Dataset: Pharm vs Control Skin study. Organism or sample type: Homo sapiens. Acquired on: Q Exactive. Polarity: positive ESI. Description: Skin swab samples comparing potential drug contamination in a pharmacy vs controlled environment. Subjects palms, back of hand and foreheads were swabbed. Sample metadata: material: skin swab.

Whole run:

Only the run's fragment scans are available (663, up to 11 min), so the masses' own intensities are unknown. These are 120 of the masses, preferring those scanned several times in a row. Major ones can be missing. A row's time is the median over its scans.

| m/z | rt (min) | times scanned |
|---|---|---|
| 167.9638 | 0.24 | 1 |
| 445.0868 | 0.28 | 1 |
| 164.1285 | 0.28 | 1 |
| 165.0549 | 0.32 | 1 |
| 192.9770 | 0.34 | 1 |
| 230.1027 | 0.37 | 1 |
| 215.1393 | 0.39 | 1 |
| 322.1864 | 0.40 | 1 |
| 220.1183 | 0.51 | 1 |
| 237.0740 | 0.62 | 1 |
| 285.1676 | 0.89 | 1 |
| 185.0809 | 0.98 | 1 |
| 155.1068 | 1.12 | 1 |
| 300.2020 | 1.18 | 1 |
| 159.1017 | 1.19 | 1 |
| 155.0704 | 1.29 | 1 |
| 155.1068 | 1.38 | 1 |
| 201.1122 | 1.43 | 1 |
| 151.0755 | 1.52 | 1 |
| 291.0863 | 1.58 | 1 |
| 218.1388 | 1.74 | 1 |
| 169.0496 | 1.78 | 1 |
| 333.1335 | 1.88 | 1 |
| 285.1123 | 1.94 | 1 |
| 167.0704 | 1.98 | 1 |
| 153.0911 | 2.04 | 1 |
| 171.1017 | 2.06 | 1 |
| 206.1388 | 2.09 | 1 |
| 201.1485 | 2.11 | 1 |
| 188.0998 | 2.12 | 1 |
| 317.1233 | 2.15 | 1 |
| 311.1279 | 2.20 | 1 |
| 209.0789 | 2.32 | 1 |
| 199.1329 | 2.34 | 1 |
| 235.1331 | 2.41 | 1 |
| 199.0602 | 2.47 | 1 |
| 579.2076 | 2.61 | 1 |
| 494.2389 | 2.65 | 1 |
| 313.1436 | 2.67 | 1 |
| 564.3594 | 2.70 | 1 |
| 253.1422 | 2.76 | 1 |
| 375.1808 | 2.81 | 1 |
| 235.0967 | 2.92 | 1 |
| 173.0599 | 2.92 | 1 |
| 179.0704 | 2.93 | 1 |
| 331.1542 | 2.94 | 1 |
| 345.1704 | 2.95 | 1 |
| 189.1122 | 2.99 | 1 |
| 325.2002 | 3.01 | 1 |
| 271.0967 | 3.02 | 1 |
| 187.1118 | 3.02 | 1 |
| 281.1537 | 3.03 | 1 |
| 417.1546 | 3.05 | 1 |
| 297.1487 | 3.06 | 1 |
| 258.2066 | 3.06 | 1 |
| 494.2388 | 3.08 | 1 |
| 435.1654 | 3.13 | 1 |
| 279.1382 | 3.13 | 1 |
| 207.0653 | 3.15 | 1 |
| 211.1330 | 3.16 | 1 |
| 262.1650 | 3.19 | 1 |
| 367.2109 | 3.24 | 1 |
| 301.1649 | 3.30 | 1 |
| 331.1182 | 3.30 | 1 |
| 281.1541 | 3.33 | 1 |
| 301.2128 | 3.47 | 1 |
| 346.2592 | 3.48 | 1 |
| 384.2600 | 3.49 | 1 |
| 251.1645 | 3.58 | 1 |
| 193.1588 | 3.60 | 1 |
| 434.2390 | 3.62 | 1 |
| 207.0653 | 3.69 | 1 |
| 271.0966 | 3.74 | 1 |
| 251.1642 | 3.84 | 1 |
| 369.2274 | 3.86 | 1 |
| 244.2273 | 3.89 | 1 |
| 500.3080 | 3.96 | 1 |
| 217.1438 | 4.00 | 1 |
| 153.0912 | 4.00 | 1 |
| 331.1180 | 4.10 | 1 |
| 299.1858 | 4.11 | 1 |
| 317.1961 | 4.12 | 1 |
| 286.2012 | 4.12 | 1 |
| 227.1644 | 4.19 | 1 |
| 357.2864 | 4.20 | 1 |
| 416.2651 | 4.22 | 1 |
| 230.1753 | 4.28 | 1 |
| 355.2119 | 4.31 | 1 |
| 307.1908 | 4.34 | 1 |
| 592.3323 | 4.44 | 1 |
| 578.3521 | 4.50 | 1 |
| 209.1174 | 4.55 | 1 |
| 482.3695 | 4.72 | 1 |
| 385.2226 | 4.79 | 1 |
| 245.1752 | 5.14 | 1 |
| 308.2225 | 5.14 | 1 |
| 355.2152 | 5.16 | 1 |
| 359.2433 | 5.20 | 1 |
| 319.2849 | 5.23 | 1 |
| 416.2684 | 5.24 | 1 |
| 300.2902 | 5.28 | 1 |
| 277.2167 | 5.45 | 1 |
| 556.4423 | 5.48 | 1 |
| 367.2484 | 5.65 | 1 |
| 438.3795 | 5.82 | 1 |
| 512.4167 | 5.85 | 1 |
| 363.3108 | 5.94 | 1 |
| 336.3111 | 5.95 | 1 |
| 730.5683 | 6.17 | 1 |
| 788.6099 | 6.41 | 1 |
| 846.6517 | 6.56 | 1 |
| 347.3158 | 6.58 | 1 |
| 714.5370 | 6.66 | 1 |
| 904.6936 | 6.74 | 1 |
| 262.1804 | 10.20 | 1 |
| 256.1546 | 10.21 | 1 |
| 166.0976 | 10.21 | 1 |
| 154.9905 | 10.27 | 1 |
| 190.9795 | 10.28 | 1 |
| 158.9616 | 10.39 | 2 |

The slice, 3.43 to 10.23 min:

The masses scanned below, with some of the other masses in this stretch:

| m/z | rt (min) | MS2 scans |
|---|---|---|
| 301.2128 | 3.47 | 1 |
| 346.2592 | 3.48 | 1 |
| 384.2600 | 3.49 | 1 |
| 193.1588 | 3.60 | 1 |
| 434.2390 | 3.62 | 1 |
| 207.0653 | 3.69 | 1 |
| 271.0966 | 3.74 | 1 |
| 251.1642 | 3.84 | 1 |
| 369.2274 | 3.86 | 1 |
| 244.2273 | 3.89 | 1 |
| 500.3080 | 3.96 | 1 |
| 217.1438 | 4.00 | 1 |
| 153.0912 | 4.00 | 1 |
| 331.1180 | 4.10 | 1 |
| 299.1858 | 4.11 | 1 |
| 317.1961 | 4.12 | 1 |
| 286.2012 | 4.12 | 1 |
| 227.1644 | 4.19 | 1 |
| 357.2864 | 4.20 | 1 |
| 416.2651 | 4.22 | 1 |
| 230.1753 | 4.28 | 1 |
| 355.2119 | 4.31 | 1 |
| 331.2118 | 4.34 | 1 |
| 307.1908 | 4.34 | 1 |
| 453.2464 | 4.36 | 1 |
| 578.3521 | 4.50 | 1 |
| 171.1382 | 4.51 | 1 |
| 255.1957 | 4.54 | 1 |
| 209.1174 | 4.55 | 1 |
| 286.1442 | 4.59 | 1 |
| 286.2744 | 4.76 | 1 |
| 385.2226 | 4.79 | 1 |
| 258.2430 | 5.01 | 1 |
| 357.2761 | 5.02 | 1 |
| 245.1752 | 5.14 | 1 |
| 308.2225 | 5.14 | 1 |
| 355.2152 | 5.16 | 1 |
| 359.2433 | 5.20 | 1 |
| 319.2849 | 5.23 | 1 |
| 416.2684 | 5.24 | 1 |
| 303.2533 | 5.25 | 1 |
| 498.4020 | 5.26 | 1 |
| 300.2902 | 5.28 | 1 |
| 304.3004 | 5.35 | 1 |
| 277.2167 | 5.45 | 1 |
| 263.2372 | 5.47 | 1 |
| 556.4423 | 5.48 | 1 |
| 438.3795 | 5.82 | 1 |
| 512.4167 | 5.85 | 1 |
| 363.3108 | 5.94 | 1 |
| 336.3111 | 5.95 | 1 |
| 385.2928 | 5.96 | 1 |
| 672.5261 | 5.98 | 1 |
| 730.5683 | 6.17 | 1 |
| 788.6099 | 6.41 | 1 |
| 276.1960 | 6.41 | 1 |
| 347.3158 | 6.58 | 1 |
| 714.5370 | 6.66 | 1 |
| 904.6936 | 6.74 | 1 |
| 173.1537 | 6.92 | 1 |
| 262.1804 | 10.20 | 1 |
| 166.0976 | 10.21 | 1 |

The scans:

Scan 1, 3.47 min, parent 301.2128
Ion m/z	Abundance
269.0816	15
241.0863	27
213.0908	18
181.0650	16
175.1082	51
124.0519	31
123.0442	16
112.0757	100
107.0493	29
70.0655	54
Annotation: Tentative formulas, best first: C15H29N2O4+, score 0.83. Top candidate: [M+H]+ of C15H28N2O4. If C15H29N2O4+: fragment formulas: 175.1082 C7H15N2O3+, 123.0442 C7H7O2+, 112.0757 C6H10NO+, 107.0493 C7H7O+, 70.0655 C4H8N+. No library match.

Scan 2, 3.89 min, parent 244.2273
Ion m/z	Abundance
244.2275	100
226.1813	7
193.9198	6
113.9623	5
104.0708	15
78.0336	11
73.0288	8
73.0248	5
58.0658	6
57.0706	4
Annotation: C14H30NO2+; most likely C14H29NO2 as [M+H]+. No structure assigned.

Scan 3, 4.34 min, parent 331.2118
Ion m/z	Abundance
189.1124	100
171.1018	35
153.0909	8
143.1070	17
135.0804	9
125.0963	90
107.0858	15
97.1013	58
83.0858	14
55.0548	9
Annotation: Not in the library, but it fragments like MG 9:1;O2 offset by +68.0626 = +C5H8. That gives C17H30O6 ([M+H]+). The scaffold is a hypothesis.
Peak formulas, by exact mass: 55.0548 C4H7+; 83.0858 C6H11+; 97.1013 C7H13+; 107.0858 C8H11+; 125.0963 C8H13O+; 135.0804 C9H11O+; 143.1070 C8H15O2+ (loss of C9H16O4); 153.0909 C9H13O2+ (loss of C8H18O4); 171.1018 C9H15O3+ (loss of C8H16O3); 189.1124 C9H17O4+ (loss of C8H14O2)

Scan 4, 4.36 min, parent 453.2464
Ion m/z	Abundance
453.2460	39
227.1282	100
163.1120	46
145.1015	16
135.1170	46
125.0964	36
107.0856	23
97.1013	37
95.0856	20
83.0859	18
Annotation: Ion formula C22H38NaO8+; adduct and structure open. This ion alone may not settle the call. (p = 0.97).
Peak formulas, by exact mass: 83.0859 C6H11+; 95.0856 C7H11+; 97.1013 C7H13+; 107.0856 C8H11+; 125.0964 C8H13O+; 135.1170 C10H15+; 145.1015 C11H13+; 163.1120 C11H15O+; 227.1282 C12H19O4+; 453.2460 precursor

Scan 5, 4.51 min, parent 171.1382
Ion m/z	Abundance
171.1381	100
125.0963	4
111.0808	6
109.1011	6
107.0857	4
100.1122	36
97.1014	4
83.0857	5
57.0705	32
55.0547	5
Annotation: C10H19O2+; most likely C10H18O2 as [M+H]+. No structure assigned. (p = 0.97).
Peak formulas, by exact mass: 55.0547 C4H7+ (loss of C6H12O2); 57.0705 C4H9+ (loss of C6H10O2); 83.0857 C6H11+ (loss of C4H8O2); 97.1014 C7H13+ (loss of C3H6O2); 107.0857 C8H11+; 109.1011 C8H13+ (loss of C2H6O2); 111.0808 C7H11O+ (loss of C3H8O); 125.0963 C8H13O+ (loss of C2H6O); 171.1381 precursor

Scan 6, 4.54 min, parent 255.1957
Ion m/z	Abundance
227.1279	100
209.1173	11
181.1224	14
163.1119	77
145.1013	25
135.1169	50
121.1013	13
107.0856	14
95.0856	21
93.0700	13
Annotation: Ion formula C15H27O3+; adduct and structure open. Some main peaks are unassigned, so the spectrum may be mixed.

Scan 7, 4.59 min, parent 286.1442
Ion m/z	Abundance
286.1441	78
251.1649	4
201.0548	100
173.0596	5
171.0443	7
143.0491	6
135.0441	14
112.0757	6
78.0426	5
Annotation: Piperine, C17H19NO3, [M+H]+, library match (level 2). SMILES O=C(C=CC=Cc1ccc2c(c1)OCO2)N1CCCCC1. Compound class: Alkaloids and derivatives.
Peak formulas, by exact mass: 112.0757 C6H10NO+ from *C(=O)N1CCCCC1; 135.0441 C8H7O2+ (loss of C9H13NO); 143.0491 C10H7O+ (loss of C7H13NO2); 171.0443 C11H7O2+ (loss of C6H13NO); 173.0596 C11H9O2+ from *C=CC=Cc1ccc2c(c1)OCO2; 201.0548 C12H9O3+ from *C(=O)C=CC=Cc1ccc2c(c1)OCO2; 286.1441 precursor

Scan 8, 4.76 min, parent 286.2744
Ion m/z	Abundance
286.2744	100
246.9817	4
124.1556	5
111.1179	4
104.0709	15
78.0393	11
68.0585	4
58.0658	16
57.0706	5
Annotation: Ion formula C17H36NO2+; adduct and structure open. (p = 0.98). Class: Carboxylic acids and derivatives.
Structure candidates for C17H35NO2 [M+H]+, most likely first: tridecyl 2-(dimethylamino)acetate, CCCCCCCCCCCCCOC(=O)CN(C)C (0.11); 3-aminopropyl tetradecanoate, CCCCCCCCCCCCCC(=O)OCCCN (0.04); something else (0.85)
Peak formulas, by exact mass: 57.0706 C4H9+; 58.0658 C3H8N+; 104.0709 C4H10NO2+ (loss of C13H26); 111.1179 C8H15+ (loss of C9H21NO2); 286.2744 precursor

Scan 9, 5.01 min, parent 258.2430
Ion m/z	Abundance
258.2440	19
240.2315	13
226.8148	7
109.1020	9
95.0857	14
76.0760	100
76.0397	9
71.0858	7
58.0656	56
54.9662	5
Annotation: C15H32NO2+; most likely C15H31NO2 as [M+H]+. No structure assigned. (p = 0.97).
Peak formulas, by exact mass: 58.0656 C3H8N+; 71.0858 C5H11+ (loss of C10H21NO2); 76.0397 C2H6NO2+ (loss of C13H26); 76.0760 C3H10NO+ (loss of C12H22O); 95.0857 C7H11+; 109.1020 C8H13+; 240.2315 C15H30NO+ (loss of H2O); 258.2440 precursor

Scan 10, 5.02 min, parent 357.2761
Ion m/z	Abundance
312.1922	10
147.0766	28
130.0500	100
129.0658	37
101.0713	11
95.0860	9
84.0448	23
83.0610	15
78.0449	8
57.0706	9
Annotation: Level 2: Gln-C14:0 | C19H36N2O4 | [M+H]+ | C(CCC(N)=O)(NC(=O)CCCCCCCCCCCCC)C(=O)O Chain, branch and double-bond positions are not determined.
Peak formulas, by exact mass: 57.0706 C4H9+; 83.0610 C4H7N2+; 84.0448 C4H6NO+; 95.0860 C7H11+; 101.0713 C4H9N2O+; 129.0658 C5H9N2O2+; 130.0500 C5H8NO3+; 147.0766 C5H11N2O3+

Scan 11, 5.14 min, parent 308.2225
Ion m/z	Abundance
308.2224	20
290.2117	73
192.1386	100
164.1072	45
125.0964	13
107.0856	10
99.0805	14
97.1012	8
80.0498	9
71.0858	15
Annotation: C18H30NO3+; most likely C18H29NO3 as [M+H]+. No structure assigned. (p = 0.97).
Structure candidates for C18H29NO3 [M+H]+, most likely first: CCCCCc1ccc(C(=O)CCCCCCCC(=O)O)[nH]1 (in silico) (0.18); something else (0.82)
Peak formulas, by exact mass: 71.0858 C5H11+; 80.0498 C5H6N+; 97.1012 C7H13+; 99.0805 C6H11O+; 107.0856 C8H11+; 125.0964 C8H13O+ (loss of C10H17NO2); 164.1072 C10H14NO+ (loss of C8H16O2); 192.1386 C12H18NO+ (loss of C6H12O2); 290.2117 C18H28NO2+ (loss of H2O); 308.2224 precursor

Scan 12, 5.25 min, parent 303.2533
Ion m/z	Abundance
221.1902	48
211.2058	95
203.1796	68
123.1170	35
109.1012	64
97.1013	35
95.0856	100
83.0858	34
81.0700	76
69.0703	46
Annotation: C17H35O4+; most likely C17H34O4 as [M+H]+. No structure assigned. (p = 0.98). Class: Fatty Acyls.
Peak formulas, by exact mass: 69.0703 C5H9+; 81.0700 C6H9+; 83.0858 C6H11+; 95.0856 C7H11+; 97.1013 C7H13+; 109.1012 C8H13+; 123.1170 C9H15+; 203.1796 C15H23+; 211.2058 C14H27O+ (loss of C3H8O3); 221.1902 C15H25O+

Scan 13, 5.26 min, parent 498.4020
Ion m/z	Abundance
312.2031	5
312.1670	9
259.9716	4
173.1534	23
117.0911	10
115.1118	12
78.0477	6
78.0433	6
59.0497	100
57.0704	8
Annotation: C25H56NO8+; most likely C25H52O8 as [M+NH4]+. No structure assigned. (p = 0.94). Class: Organooxygen compounds.
Structure candidates for C25H52O8 [M+NH4]+, most likely first: CCCCOCC(C)OCC(C)OCC(C)OCC(C)OCC(C)OCC(C)OCC(C)O (0.25); CCCCOC(C)COC(C)COC(C)COC(C)COC(C)COC(C)COC(C)CO (0.07); something else (0.68)
Peak formulas, by exact mass: 57.0704 C4H9+; 59.0497 C3H7O+; 115.1118 C7H15O+; 117.0911 C6H13O2+; 173.1534 C10H21O2+; 312.2031 C13H30NO7+ (loss of C12H26O)

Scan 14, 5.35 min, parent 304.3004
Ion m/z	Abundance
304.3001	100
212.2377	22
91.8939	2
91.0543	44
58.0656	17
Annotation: Ion formula C21H38N+; adduct and structure open. (p = 1.00).
Peak formulas, by exact mass: 58.0656 C3H8N+; 91.0543 C7H7+; 212.2377 C14H30N+ (loss of C7H8); 304.3001 precursor

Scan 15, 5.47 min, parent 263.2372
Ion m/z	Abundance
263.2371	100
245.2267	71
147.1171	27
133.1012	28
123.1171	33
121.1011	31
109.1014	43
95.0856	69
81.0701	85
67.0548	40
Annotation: Ion formula C18H31O+; adduct and structure open. (p = 1.00). Class: Fatty Acyls.
Peak formulas, by exact mass: 67.0548 C5H7+ (loss of C13H24O); 81.0701 C6H9+ (loss of C12H22O); 95.0856 C7H11+ (loss of C11H20O); 109.1014 C8H13+ (loss of C10H18O); 121.1011 C9H13+ (loss of C9H18O); 123.1171 C9H15+ (loss of C9H16O); 133.1012 C10H13+ (loss of C8H18O); 147.1171 C11H15+ (loss of C7H16O); 245.2267 C18H29+ (loss of H2O); 263.2371 precursor

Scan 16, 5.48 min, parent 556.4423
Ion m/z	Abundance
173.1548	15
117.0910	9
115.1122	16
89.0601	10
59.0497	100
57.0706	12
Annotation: C28H62NO9+; most likely C28H58O9 as [M+NH4]+. No structure assigned. (p = 0.97). Class: Organooxygen compounds.
Structure candidates for C28H58O9 [M+NH4]+, most likely first: CCCCOCC(C)OCC(C)OCC(C)OCC(C)OCC(C)OCC(C)OCC(C)OCC(C)O (0.49); CCCCOC(C)COC(C)COC(C)COC(C)COC(C)COC(C)COC(C)COC(C)CO (0.08); something else (0.43)
Peak formulas, by exact mass: 57.0706 C4H9+; 59.0497 C3H7O+; 89.0601 C4H9O2+; 115.1122 C7H15O+; 117.0910 C6H13O2+; 173.1548 C10H21O2+

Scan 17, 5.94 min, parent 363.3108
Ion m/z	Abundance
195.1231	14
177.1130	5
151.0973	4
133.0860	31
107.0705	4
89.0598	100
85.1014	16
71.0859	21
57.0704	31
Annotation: Putatively 3,6,9,12-Tetraoxatetracosan-1-ol (C20H42O5, [M+H]+): O(CCOCCO)CCOCCOCCCCCCCCCCCC Chain isomers are possible.
Peak formulas, by exact mass: 57.0704 C4H9+; 71.0859 C5H11+; 85.1014 C6H13+; 107.0705 C4H11O3+; 151.0973 C6H15O4+; 195.1231 C8H19O5+ (loss of C12H24)

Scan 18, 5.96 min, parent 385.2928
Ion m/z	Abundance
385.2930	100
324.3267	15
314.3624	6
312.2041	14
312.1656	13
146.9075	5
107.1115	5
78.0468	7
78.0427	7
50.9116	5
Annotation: Elutes with scan 17, and the two masses fit one molecule, C20H42O5, as [M+H]+ there and [M+Na]+ here. The ion is then C20H42NaO5+.

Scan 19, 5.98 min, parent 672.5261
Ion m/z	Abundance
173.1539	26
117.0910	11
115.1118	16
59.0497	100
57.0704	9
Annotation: C34H74NO11+; most likely C34H70O11 as [M+NH4]+. No structure assigned. (p = 0.99). Class: Organooxygen compounds.
Structure candidates for C34H70O11 [M+NH4]+, most likely first: CCCCOC(C)COC(C)COC(C)COC(C)COC(C)COC(C)COC(C)COC(C)COC(C)COC(C)CO (0.20); CCCCOCC(C)OCC(C)OCC(C)OCC(C)OCC(C)OCC(C)OCC(C)OCC(C)OCC(C)OCC(C)O (in silico) (0.18); something else (0.62)
Peak formulas, by exact mass: 57.0704 C4H9+; 59.0497 C3H7O+; 115.1118 C7H15O+; 117.0910 C6H13O2+; 173.1539 C10H21O2+

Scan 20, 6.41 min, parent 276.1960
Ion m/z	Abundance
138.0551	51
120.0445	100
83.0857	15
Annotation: Ion formula C17H26NO2+; adduct and structure open. (p = 1.00). Class: Prenol lipids.
Peak formulas, by exact mass: 83.0857 C6H11+ (loss of C11H15NO2); 120.0445 C7H6NO+ (loss of C10H20O); 138.0551 C7H8NO2+ (loss of C10H18)

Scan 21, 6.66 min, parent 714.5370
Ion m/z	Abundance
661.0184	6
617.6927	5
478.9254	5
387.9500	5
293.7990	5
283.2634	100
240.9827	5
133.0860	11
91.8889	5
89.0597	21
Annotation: C36H76NO12+; most likely C36H72O12 as [M+NH4]+. No structure assigned. (p = 0.96). Class: Fatty Acyls.
Structure candidates for C36H72O12 [M+NH4]+, most likely first: CCCCCCCCCCCCCCCC(=O)OCCOCCOCCOCCOCCOCCOCCOCCOCCOCCO (0.51); something else (0.49)
Peak formulas, by exact mass: 89.0597 C4H9O2+; 133.0860 C6H13O3+; 283.2634 C18H35O2+

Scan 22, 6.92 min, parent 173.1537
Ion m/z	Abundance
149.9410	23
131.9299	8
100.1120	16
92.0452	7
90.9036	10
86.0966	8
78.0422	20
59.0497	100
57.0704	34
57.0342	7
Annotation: C10H21O2+; most likely C10H20O2 as [M+H]+. No structure assigned. (p = 0.94).
Structure candidates for C10H20O2 [M+H]+, most likely first: Heptanal propyleneglycol acetal, CCCCCCC1OCC(C)O1 (0.44); something else (0.56)
Peak formulas, by exact mass: 57.0342 C3H5O+ (loss of C7H16O); 57.0704 C4H9+ (loss of C6H12O2); 59.0497 C3H7O+ (loss of C7H14O)

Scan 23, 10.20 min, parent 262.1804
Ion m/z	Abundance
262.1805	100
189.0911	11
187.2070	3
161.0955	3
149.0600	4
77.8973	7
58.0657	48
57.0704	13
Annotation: Ion formula C16H24NO2+; adduct and structure open. (p = 1.00).
Peak formulas, by exact mass: 57.0704 C4H9+; 58.0657 C3H8N+; 149.0600 C9H9O2+ (loss of C7H15N); 161.0955 C11H13O+ (loss of C5H11NO); 189.0911 C12H13O2+ (loss of C4H11N); 262.1805 precursor

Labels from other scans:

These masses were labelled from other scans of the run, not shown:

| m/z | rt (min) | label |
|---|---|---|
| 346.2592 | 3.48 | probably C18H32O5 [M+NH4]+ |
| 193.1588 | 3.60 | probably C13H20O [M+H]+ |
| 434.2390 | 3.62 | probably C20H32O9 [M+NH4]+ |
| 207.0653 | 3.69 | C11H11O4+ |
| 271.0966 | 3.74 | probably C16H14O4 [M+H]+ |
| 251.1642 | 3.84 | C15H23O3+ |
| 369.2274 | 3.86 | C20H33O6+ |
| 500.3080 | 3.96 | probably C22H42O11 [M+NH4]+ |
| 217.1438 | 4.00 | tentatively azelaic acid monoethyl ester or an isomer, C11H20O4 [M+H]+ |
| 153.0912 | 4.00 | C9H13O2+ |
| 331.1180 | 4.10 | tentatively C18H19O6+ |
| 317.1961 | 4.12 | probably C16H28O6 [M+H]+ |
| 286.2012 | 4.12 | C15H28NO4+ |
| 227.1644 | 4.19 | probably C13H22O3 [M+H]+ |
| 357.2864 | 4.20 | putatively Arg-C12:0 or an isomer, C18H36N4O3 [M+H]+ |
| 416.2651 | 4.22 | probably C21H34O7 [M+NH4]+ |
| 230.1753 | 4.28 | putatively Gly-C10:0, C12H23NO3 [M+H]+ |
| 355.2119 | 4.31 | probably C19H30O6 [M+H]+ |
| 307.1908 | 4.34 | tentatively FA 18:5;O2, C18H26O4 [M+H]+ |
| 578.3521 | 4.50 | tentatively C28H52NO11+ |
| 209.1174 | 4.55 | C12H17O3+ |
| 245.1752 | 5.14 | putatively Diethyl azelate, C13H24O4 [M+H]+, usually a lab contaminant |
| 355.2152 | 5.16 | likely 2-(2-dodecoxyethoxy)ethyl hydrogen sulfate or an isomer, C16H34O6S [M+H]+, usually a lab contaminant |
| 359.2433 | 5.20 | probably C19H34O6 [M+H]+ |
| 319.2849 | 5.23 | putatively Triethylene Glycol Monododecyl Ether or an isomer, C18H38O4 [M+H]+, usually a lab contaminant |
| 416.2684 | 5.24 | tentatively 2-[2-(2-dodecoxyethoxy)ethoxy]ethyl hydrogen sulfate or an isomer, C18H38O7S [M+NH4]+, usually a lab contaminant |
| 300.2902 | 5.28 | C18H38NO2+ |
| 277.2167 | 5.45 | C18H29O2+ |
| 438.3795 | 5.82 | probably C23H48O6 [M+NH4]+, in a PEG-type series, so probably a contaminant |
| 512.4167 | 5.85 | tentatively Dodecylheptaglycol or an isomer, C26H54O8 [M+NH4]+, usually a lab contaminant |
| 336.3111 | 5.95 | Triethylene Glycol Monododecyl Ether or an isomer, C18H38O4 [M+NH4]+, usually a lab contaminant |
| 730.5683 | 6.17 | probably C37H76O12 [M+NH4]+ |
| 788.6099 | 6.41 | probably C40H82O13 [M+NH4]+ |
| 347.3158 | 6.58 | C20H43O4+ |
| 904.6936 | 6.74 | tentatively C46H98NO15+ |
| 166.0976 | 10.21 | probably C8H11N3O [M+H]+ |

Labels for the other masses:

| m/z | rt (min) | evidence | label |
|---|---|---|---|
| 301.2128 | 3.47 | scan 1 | unassigned |
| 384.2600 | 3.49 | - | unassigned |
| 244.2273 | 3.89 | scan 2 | probably C14H29NO2 [M+H]+ |
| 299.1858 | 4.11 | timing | probably [M+H-H2O]+ of the molecule that gives 317.1961 (C16H28O6) |
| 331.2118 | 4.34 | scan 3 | probably C17H30O6 [M+H]+ |
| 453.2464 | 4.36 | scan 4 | probably C22H38NaO8+ |
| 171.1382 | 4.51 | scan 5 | probably C10H18O2 [M+H]+ |
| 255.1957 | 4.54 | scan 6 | probably C15H27O3+ (the spectrum may be mixed) |
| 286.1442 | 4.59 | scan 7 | putatively Piperine, C17H19NO3 [M+H]+ |
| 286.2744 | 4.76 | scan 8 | C17H36NO2+ |
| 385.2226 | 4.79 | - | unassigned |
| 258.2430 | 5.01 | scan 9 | probably C15H31NO2 [M+H]+ |
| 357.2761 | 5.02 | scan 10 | putatively Gln-C14:0 or an isomer, C19H36N2O4 [M+H]+ |
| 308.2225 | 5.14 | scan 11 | probably C18H29NO3 [M+H]+ |
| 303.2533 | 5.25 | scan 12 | probably C17H34O4 [M+H]+ |
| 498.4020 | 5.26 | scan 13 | probably C25H52O8 [M+NH4]+ |
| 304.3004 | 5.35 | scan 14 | C21H38N+ |
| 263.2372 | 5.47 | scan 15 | C18H31O+ |
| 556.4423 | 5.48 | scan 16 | probably C28H58O9 [M+NH4]+ |
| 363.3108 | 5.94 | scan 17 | putatively 3,6,9,12-Tetraoxatetracosan-1-ol or an isomer, C20H42O5 [M+H]+, usually a lab contaminant |
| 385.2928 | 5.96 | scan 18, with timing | probably [M+Na]+ of the molecule that gives 363.3108 (putatively 3,6,9,12-Tetraoxatetracosan-1-ol or an isomer), usually a lab contaminant |
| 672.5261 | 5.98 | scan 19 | probably C34H70O11 [M+NH4]+ |
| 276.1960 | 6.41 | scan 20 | C17H26NO2+ |
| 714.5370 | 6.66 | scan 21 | probably C36H72O12 [M+NH4]+ |
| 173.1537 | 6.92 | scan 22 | probably C10H20O2 [M+H]+ |
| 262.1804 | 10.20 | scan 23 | C16H24NO2+ |

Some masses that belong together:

- At 4.12 min, 2 masses probably come from one molecule, C16H28O6: 317.1961 [M+H]+ and 299.1858 [M+H-H2O]+.
- At 5.94 min, 2 masses probably come from one molecule, putatively 3,6,9,12-Tetraoxatetracosan-1-ol or an isomer (C20H42O5), usually a lab contaminant: 363.3108 [M+H]+ and 385.2928 [M+Na]+.